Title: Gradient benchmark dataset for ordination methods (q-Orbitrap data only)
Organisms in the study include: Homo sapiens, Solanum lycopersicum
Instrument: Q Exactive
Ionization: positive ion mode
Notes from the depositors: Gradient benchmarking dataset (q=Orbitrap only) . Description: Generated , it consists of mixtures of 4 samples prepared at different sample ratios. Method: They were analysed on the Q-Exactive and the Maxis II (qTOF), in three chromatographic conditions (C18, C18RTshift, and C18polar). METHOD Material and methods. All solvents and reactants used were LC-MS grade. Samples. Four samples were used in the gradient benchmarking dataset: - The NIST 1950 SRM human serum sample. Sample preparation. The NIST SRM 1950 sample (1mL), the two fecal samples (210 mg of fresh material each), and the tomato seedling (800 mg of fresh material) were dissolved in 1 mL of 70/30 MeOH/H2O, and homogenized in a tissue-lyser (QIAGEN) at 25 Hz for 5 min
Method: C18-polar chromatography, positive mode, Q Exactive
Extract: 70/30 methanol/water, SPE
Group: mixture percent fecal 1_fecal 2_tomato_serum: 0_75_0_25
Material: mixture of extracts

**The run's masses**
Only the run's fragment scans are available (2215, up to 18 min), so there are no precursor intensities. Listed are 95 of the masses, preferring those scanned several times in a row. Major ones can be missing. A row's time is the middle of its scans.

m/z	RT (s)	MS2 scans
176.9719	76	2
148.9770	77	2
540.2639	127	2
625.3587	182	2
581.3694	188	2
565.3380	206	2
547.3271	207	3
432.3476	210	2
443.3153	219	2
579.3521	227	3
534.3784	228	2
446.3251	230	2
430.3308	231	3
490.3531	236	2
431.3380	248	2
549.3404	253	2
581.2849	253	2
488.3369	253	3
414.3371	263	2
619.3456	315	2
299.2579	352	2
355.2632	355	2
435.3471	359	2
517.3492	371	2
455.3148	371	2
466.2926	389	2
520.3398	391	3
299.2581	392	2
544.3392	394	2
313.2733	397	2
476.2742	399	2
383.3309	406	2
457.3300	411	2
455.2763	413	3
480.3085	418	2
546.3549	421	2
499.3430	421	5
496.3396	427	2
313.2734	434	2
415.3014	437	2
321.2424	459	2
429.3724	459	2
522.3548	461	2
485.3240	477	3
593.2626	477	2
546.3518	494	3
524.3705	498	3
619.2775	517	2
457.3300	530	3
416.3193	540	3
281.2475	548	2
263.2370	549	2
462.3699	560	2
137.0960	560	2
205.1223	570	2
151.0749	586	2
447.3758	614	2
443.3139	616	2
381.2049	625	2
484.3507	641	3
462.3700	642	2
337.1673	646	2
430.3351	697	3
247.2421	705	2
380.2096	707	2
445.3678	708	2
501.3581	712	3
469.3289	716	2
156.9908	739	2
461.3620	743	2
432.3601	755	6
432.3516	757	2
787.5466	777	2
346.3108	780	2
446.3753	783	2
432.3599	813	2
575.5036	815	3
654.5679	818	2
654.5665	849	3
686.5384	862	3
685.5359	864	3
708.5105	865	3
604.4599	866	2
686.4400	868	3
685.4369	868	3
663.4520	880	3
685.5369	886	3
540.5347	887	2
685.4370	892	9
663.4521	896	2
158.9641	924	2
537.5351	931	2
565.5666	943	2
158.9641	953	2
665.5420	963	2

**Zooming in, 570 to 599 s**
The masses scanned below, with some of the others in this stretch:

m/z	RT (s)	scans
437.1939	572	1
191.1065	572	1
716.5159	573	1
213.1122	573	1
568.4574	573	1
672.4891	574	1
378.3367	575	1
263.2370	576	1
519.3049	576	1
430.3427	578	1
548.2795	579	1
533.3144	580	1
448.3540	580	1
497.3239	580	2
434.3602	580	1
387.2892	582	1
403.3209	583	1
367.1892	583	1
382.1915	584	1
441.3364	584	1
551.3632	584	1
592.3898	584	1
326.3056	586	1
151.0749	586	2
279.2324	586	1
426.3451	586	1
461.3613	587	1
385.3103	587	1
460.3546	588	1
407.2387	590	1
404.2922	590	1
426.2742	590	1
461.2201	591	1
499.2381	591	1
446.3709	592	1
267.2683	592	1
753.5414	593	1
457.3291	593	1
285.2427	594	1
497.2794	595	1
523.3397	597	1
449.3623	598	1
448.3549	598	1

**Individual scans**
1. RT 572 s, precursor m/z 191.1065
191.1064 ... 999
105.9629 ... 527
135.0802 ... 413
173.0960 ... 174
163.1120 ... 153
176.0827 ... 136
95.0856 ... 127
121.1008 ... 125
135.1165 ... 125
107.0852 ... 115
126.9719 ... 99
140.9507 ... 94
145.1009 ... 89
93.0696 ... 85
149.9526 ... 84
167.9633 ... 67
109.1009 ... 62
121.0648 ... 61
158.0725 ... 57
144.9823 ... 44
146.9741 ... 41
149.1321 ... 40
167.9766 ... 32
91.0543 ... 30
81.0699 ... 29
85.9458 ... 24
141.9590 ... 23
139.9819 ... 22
The ion is C12H15O2+. Estimated probability 1.00.
Annotated peaks: 81.0699 = C6H9+ | 91.0543 = C7H7+ | 93.0696 = C7H9+ loss of C5H6O2 | 95.0856 = C7H11+ loss of C5H4O2 | 107.0852 = C8H11+ loss of C4H4O2 | 109.1009 = C8H13+ loss of C4H2O2 | 121.0648 = C8H9O+ loss of C4H6O | 121.1008 = C9H13+ loss of C3H2O2 | 135.0802 = C9H11O+ loss of C3H4O | 135.1165 = C10H15+ loss of C2O2 | 145.1009 = C11H13+ loss of CH2O2 | 158.0725 = C11H10O+• | 163.1120 = C11H15O+ loss of CO | 173.0960 = C12H13O+ loss of H2O | 176.0827 = C11H12O2+• | 191.1064 = precursor

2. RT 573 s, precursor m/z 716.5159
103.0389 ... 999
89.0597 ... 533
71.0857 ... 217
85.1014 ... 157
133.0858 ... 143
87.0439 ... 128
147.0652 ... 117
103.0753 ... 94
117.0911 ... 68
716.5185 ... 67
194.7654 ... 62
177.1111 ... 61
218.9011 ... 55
Tentatively CCCCCCCCCCCCCOCCOCCOCCOCCOCCOCCOCCOCCOCCOCCOCC(=O)O or a related isomer (C35H70O13, [M+NH4]+). Estimated probability 0.52.
Annotated peaks: 71.0857 = C5H11+ | 85.1014 = C6H13+ | 87.0439 = C4H7O2+ | 89.0597 = C4H9O2+ | 103.0389 = C4H7O3+ | 103.0753 = C5H11O2+ | 117.0911 = C6H13O2+ | 133.0858 = C6H13O3+ | 147.0652 = C6H11O4+ | 177.1111 = C8H17O4+ | 716.5185 = precursor
Structure candidates for C35H70O13 [M+NH4]+, most likely first: CCCCCCCCCCCCCOCCOCCOCCOCCOCCOCCOCCOCCOCCOCCOCC(=O)O 35% | none of these 65%

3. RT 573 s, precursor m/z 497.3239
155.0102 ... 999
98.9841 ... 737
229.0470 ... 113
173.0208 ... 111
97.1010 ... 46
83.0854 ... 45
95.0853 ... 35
Lipid LPG O-18:1 (C24H49O8P, [M+H]+); chains and positions are not fixed. Estimated probability 0.94.
Annotated peaks: 83.0854 = C6H11+ | 97.1010 = C7H13+ | 98.9841 = H4O4P+ | 155.0102 = C3H8O5P+ | 173.0208 = C3H10O6P+ | 229.0470 = C6H14O7P+

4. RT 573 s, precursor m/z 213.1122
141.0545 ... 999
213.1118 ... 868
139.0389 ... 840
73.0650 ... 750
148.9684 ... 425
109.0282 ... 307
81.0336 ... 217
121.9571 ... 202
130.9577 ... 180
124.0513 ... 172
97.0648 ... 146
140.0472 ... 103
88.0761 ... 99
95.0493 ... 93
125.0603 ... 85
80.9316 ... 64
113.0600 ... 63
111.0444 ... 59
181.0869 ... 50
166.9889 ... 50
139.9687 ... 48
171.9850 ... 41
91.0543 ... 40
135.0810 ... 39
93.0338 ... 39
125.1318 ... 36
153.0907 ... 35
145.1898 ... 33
The ion is C11H17O4+. Estimated probability 0.93.
Annotated peaks: 73.0650 = C4H9O+ | 81.0336 = C5H5O+ | 91.0543 = C7H7+ | 95.0493 = C6H7O+ | 97.0648 = C6H9O+ | 109.0282 = C6H5O2+ | 111.0444 = C6H7O2+ | 113.0600 = C6H9O2+ | 124.0513 = C7H8O2+• | 125.0603 = C7H9O2+ loss of C4H8O2 | 139.0389 = C7H7O3+ loss of C4H10O | 140.0472 = C7H8O3+• | 141.0545 = C7H9O3+ loss of C4H8O | 213.1118 = precursor

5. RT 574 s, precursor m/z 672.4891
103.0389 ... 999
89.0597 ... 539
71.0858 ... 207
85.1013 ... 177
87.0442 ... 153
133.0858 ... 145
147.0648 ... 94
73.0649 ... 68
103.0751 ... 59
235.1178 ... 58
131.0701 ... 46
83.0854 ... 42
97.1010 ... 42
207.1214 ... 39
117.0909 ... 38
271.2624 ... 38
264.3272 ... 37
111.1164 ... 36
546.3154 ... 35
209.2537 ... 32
Tentatively CCCCCCCCCCCCCOCCOCCOCCOCCOCCOCCOCCOCCOCCOCC(=O)O or a related isomer (C33H66O12, [M+NH4]+). Estimated probability 0.52.
Annotated peaks: 71.0858 = C5H11+ | 73.0649 = C4H9O+ | 83.0854 = C6H11+ | 85.1013 = C6H13+ | 87.0442 = C4H7O2+ | 89.0597 = C4H9O2+ | 97.1010 = C7H13+ | 103.0389 = C4H7O3+ | 103.0751 = C5H11O2+ | 131.0701 = C6H11O3+ | 133.0858 = C6H13O3+ | 147.0648 = C6H11O4+ | 235.1178 = C10H19O6+
Structure candidates for C33H66O12 [M+NH4]+, most likely first: CCCCCCCCCCCCCOCCOCCOCCOCCOCCOCCOCCOCCOCCOCC(=O)O 32% | none of these 68%

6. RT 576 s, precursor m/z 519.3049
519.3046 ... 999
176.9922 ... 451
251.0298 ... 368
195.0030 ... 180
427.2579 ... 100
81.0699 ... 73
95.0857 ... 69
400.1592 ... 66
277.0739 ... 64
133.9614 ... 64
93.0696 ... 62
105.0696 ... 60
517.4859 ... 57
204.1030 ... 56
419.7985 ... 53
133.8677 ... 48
Comes out with scan 3, and together they fit one molecule, C24H49O8P, as [M+H]+ there and [M+Na]+ here. So this ion is probably C24H49NaO8P+.
Annotated peaks: 81.0699 = C6H9+ | 93.0696 = C7H9+ | 95.0857 = C7H11+ | 105.0696 = C8H9+ | 176.9922 = C3H7NaO5P+ | 195.0030 = C3H9NaO6P+ | 251.0298 = C6H13NaO7P+ | 427.2579 = C21H41NaO5P+ loss of C3H8O3 | 519.3046 = precursor

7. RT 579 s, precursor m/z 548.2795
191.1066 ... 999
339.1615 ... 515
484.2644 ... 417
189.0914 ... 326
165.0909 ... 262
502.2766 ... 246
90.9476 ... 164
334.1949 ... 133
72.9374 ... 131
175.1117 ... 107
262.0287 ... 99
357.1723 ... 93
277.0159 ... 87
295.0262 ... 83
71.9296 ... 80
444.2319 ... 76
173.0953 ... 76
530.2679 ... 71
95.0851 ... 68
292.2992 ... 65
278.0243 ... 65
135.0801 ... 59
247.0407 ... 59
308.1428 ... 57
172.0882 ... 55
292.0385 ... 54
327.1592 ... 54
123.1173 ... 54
Precursor loses CH2O2 + H2O to 484.2644. Small ions: 135.0801 C9H11O+, 123.1173 C9H15+, 95.0851 C7H11+. No formula scored well. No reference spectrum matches.

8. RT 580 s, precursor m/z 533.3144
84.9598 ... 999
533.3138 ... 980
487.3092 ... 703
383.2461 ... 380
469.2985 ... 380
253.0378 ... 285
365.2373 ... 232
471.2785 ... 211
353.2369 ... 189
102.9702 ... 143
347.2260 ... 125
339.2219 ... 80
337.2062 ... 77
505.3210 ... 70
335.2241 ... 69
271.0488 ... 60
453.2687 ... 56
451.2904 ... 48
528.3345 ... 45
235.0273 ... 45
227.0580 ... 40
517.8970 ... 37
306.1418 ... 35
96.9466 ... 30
Precursor loses CH2O2 to 487.3092, CH2O2 + H2O to 469.2985. No formula scored well. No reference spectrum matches.

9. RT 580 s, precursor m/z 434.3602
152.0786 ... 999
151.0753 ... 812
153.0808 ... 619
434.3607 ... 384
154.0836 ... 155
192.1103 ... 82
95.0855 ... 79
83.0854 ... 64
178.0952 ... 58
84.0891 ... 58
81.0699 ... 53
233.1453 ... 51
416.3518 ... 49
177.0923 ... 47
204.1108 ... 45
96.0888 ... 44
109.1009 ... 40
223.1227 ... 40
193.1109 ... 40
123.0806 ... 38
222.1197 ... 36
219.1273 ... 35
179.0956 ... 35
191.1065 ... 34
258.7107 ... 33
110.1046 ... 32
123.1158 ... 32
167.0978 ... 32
Small ions: 95.0855 C7H11+, 83.0854 C6H11+, 81.0699 C6H9+. No formula scored well. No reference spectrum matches.

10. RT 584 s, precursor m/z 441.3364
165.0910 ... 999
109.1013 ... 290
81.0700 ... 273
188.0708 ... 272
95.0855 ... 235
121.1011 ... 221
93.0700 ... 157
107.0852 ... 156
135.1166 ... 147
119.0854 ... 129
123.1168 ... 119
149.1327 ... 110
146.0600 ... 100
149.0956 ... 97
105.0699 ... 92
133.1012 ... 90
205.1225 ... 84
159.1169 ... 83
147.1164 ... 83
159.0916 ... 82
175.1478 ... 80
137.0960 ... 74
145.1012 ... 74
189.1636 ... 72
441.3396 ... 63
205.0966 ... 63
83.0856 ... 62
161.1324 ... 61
Ion C29H45O3+, likely [M+H]+ of C29H44O3; structure open. Estimated probability 0.77. Class: Prenol lipids.
Annotated peaks: 81.0700 = C6H9+ | 83.0856 = C6H11+ | 93.0700 = C7H9+ | 95.0855 = C7H11+ | 105.0699 = C8H9+ | 107.0852 = C8H11+ | 109.1013 = C8H13+ | 119.0854 = C9H11+ | 121.1011 = C9H13+ | 123.1168 = C9H15+ | 133.1012 = C10H13+ | 135.1166 = C10H15+ | 137.0960 = C9H13O+ | 145.1012 = C11H13+ | 147.1164 = C11H15+ | 149.0956 = C10H13O+ | 149.1327 = C11H17+ | 159.1169 = C12H15+ | 161.1324 = C12H17+ | 165.0910 = C10H13O2+ | 175.1478 = C13H19+ | 189.1636 = C14H21+ | 205.1225 = C13H17O2+ | 441.3396 = precursor
Structure candidates for C29H44O3 [M+H]+, most likely first: Vatiquinone, CC(C)=CCCC(C)=CCCC(C)=CCCC(C)(O)CCC1=C(C)C(=O)C(C)=C(C)C1=O 22% | 13'-hydroxy-alpha-tocotrienol, CC(=CCCC(C)=CCCC(C)=CCCC1(C)CCc2c(C)c(O)c(C)c(C)c2O1)CO 13% | CC(C)=CCCC(C)=CCCC(C)=CCCC1(C)CCc2c(CO)c(O)c(C)c(C)c2O1 6% | none of these 59%

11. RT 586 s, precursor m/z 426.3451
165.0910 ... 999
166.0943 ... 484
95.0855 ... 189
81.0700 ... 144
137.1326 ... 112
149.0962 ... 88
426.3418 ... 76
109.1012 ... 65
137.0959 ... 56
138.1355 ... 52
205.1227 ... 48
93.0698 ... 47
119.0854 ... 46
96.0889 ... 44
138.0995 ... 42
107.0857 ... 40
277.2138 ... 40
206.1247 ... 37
Ion formula probably C29H45O2+. What was isolated is the M+1 isotope of that ion. Estimated probability 0.66.

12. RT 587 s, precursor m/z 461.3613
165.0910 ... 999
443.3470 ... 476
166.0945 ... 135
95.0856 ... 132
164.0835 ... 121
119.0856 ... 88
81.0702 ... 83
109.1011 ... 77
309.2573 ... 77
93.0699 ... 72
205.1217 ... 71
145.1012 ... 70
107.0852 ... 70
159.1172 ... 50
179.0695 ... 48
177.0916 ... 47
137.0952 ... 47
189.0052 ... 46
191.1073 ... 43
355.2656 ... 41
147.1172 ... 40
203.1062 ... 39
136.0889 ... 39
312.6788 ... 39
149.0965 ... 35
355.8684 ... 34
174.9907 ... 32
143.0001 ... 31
Ion formula probably C29H49O4+. Estimated probability 0.69.
Annotated peaks: 81.0702 = C6H9+ | 93.0699 = C7H9+ | 95.0856 = C7H11+ | 107.0852 = C8H11+ | 109.1011 = C8H13+ | 119.0856 = C9H11+ | 137.0952 = C9H13O+ | 145.1012 = C11H13+ | 159.1172 = C12H15+ | 164.0835 = C10H12O2+• | 165.0910 = C10H13O2+ | 177.0916 = C11H13O2+ | 179.0695 = C10H11O3+ | 191.1073 = C12H15O2+ | 205.1217 = C13H17O2+

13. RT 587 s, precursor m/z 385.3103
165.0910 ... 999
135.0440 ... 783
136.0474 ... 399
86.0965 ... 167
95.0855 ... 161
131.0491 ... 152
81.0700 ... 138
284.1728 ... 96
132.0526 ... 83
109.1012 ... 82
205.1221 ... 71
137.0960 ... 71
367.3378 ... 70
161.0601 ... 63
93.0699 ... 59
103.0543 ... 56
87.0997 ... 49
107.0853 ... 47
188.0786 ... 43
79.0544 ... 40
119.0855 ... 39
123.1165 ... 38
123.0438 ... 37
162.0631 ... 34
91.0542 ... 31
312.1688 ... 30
Small ions: 137.0960 C9H13O+, 109.1012 C8H13+, 103.0543 C8H7+, 95.0855 C7H11+, 93.0699 C7H9+, 86.0965 C5H12N+, 81.0700 C6H9+. Commonly read as 86.0965 (leucine or isoleucine immonium), though other structures fit. No formula scored well. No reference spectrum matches.

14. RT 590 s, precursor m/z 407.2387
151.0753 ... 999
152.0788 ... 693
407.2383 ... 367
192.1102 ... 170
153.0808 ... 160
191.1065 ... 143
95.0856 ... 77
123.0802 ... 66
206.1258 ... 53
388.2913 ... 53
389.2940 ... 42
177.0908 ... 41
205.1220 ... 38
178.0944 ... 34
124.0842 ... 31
Small ions: 151.0753 C9H11O2+, 123.0802 C8H11O+, 95.0856 C7H11+. Formula candidates: C18H35N2O8+, score 0.36. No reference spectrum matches.

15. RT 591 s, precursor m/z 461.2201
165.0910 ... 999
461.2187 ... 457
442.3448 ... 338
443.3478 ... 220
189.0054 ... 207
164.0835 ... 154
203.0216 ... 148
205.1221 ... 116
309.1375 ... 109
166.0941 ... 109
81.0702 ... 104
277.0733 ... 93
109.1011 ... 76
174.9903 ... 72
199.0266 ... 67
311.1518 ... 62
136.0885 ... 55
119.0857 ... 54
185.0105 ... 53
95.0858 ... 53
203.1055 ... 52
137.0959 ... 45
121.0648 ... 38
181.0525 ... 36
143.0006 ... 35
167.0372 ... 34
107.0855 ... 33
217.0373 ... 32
Small ions: 165.0910 C10H13O2+, 119.0857 C9H11+, 109.1011 C8H13+, 95.0858 C7H11+, 81.0702 C6H9+. No formula scored well. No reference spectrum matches.

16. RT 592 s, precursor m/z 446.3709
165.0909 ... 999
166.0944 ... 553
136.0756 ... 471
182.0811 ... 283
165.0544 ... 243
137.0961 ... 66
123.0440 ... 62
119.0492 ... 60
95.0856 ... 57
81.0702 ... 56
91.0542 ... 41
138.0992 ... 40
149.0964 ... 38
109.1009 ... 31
Ion formula probably C29H49O3+. What was isolated is the M+1 isotope of that ion.

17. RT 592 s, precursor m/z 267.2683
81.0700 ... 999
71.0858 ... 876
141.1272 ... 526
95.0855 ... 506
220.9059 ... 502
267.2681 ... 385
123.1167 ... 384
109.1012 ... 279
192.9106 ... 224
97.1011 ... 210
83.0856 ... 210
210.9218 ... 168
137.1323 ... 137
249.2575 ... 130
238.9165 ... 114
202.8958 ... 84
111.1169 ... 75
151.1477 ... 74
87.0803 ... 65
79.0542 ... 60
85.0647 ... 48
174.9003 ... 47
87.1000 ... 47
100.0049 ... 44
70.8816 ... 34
Ion formula probably C18H35O+. This spectrum alone may not be enough to confirm it. Estimated probability 0.82.
Annotated peaks: 71.0858 = C5H11+ | 79.0542 = C6H7+ | 81.0700 = C6H9+ | 83.0856 = C6H11+ | 85.0647 = C5H9O+ | 87.0803 = C5H11O+ | 95.0855 = C7H11+ | 97.1011 = C7H13+ | 109.1012 = C8H13+ | 111.1169 = C8H15+ | 123.1167 = C9H15+ | 137.1323 = C10H17+ | 141.1272 = C9H17O+ | 151.1477 = C11H19+ | 249.2575 = C18H33+ loss of H2O | 267.2681 = precursor

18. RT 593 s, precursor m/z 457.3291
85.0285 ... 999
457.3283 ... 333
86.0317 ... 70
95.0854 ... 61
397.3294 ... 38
Small ions: 95.0854 C7H11+, 85.0285 C4H5O2+. Formula candidates: C27H46NaO4+, score 0.15. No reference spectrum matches.

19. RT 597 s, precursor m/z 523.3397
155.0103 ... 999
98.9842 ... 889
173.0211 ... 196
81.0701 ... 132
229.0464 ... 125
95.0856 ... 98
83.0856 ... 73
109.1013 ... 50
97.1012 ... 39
Ion formula probably C26H52O8P+. Estimated probability 0.74.
Annotated peaks: 81.0701 = C6H9+ | 83.0856 = C6H11+ | 95.0856 = C7H11+ | 98.9842 = H4O4P+ | 109.1013 = C8H13+ | 155.0103 = C3H8O5P+ | 173.0211 = C3H10O6P+ | 229.0464 = C6H14O7P+

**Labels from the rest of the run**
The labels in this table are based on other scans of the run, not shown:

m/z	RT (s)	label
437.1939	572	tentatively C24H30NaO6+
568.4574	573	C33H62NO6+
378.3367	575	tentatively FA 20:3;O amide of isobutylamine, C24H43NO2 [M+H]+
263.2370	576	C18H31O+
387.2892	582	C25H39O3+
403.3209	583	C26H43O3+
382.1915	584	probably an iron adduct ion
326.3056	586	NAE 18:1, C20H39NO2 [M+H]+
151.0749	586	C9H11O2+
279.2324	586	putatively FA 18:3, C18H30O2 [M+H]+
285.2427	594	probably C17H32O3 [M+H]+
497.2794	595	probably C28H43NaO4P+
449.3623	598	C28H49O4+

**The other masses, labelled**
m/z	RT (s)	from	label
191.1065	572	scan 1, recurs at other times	C12H15O2+ (perhaps background, or a peak's tail)
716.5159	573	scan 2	tentatively CCCCCCCCCCCCCOCCOCCOCCOCCOCCOCCOCCOCCOCCOCCOCC(=O)O or an isomer, C35H70O13 [M+NH4]+, usually a lab contaminant
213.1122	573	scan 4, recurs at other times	C11H17O4+ (perhaps background, or a peak's tail)
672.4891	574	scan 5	tentatively CCCCCCCCCCCCCOCCOCCOCCOCCOCCOCCOCCOCCOCCOCC(=O)O or an isomer, C33H66O12 [M+NH4]+, usually a lab contaminant
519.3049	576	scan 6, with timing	probably [M+Na]+ of the molecule that gives 497.3239 (LPG O-18:1)
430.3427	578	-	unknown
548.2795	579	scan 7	unknown
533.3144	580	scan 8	unknown
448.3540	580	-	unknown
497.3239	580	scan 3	LPG O-18:1, C24H49O8P [M+H]+
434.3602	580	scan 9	unknown
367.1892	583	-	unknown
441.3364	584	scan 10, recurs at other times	probably C29H44O3 [M+H]+ (perhaps background, or a peak's tail)
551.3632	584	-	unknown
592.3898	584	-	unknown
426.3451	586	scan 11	perhaps an isotope peak of C29H45O2+
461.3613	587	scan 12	tentatively C29H49O4+
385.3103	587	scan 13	unknown
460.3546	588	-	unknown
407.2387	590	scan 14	unknown
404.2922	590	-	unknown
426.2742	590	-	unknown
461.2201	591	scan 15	unknown
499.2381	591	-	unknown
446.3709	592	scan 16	perhaps an isotope peak of C29H49O3+
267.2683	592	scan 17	tentatively C18H35O+
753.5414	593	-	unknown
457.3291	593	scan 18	unknown
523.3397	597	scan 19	tentatively C26H52O8P+
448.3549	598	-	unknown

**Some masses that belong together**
- At 580 s, 2 masses probably come from one molecule, LPG O-18:1 (C24H49O8P): 497.3239 [M+H]+ and 519.3049 [M+Na]+.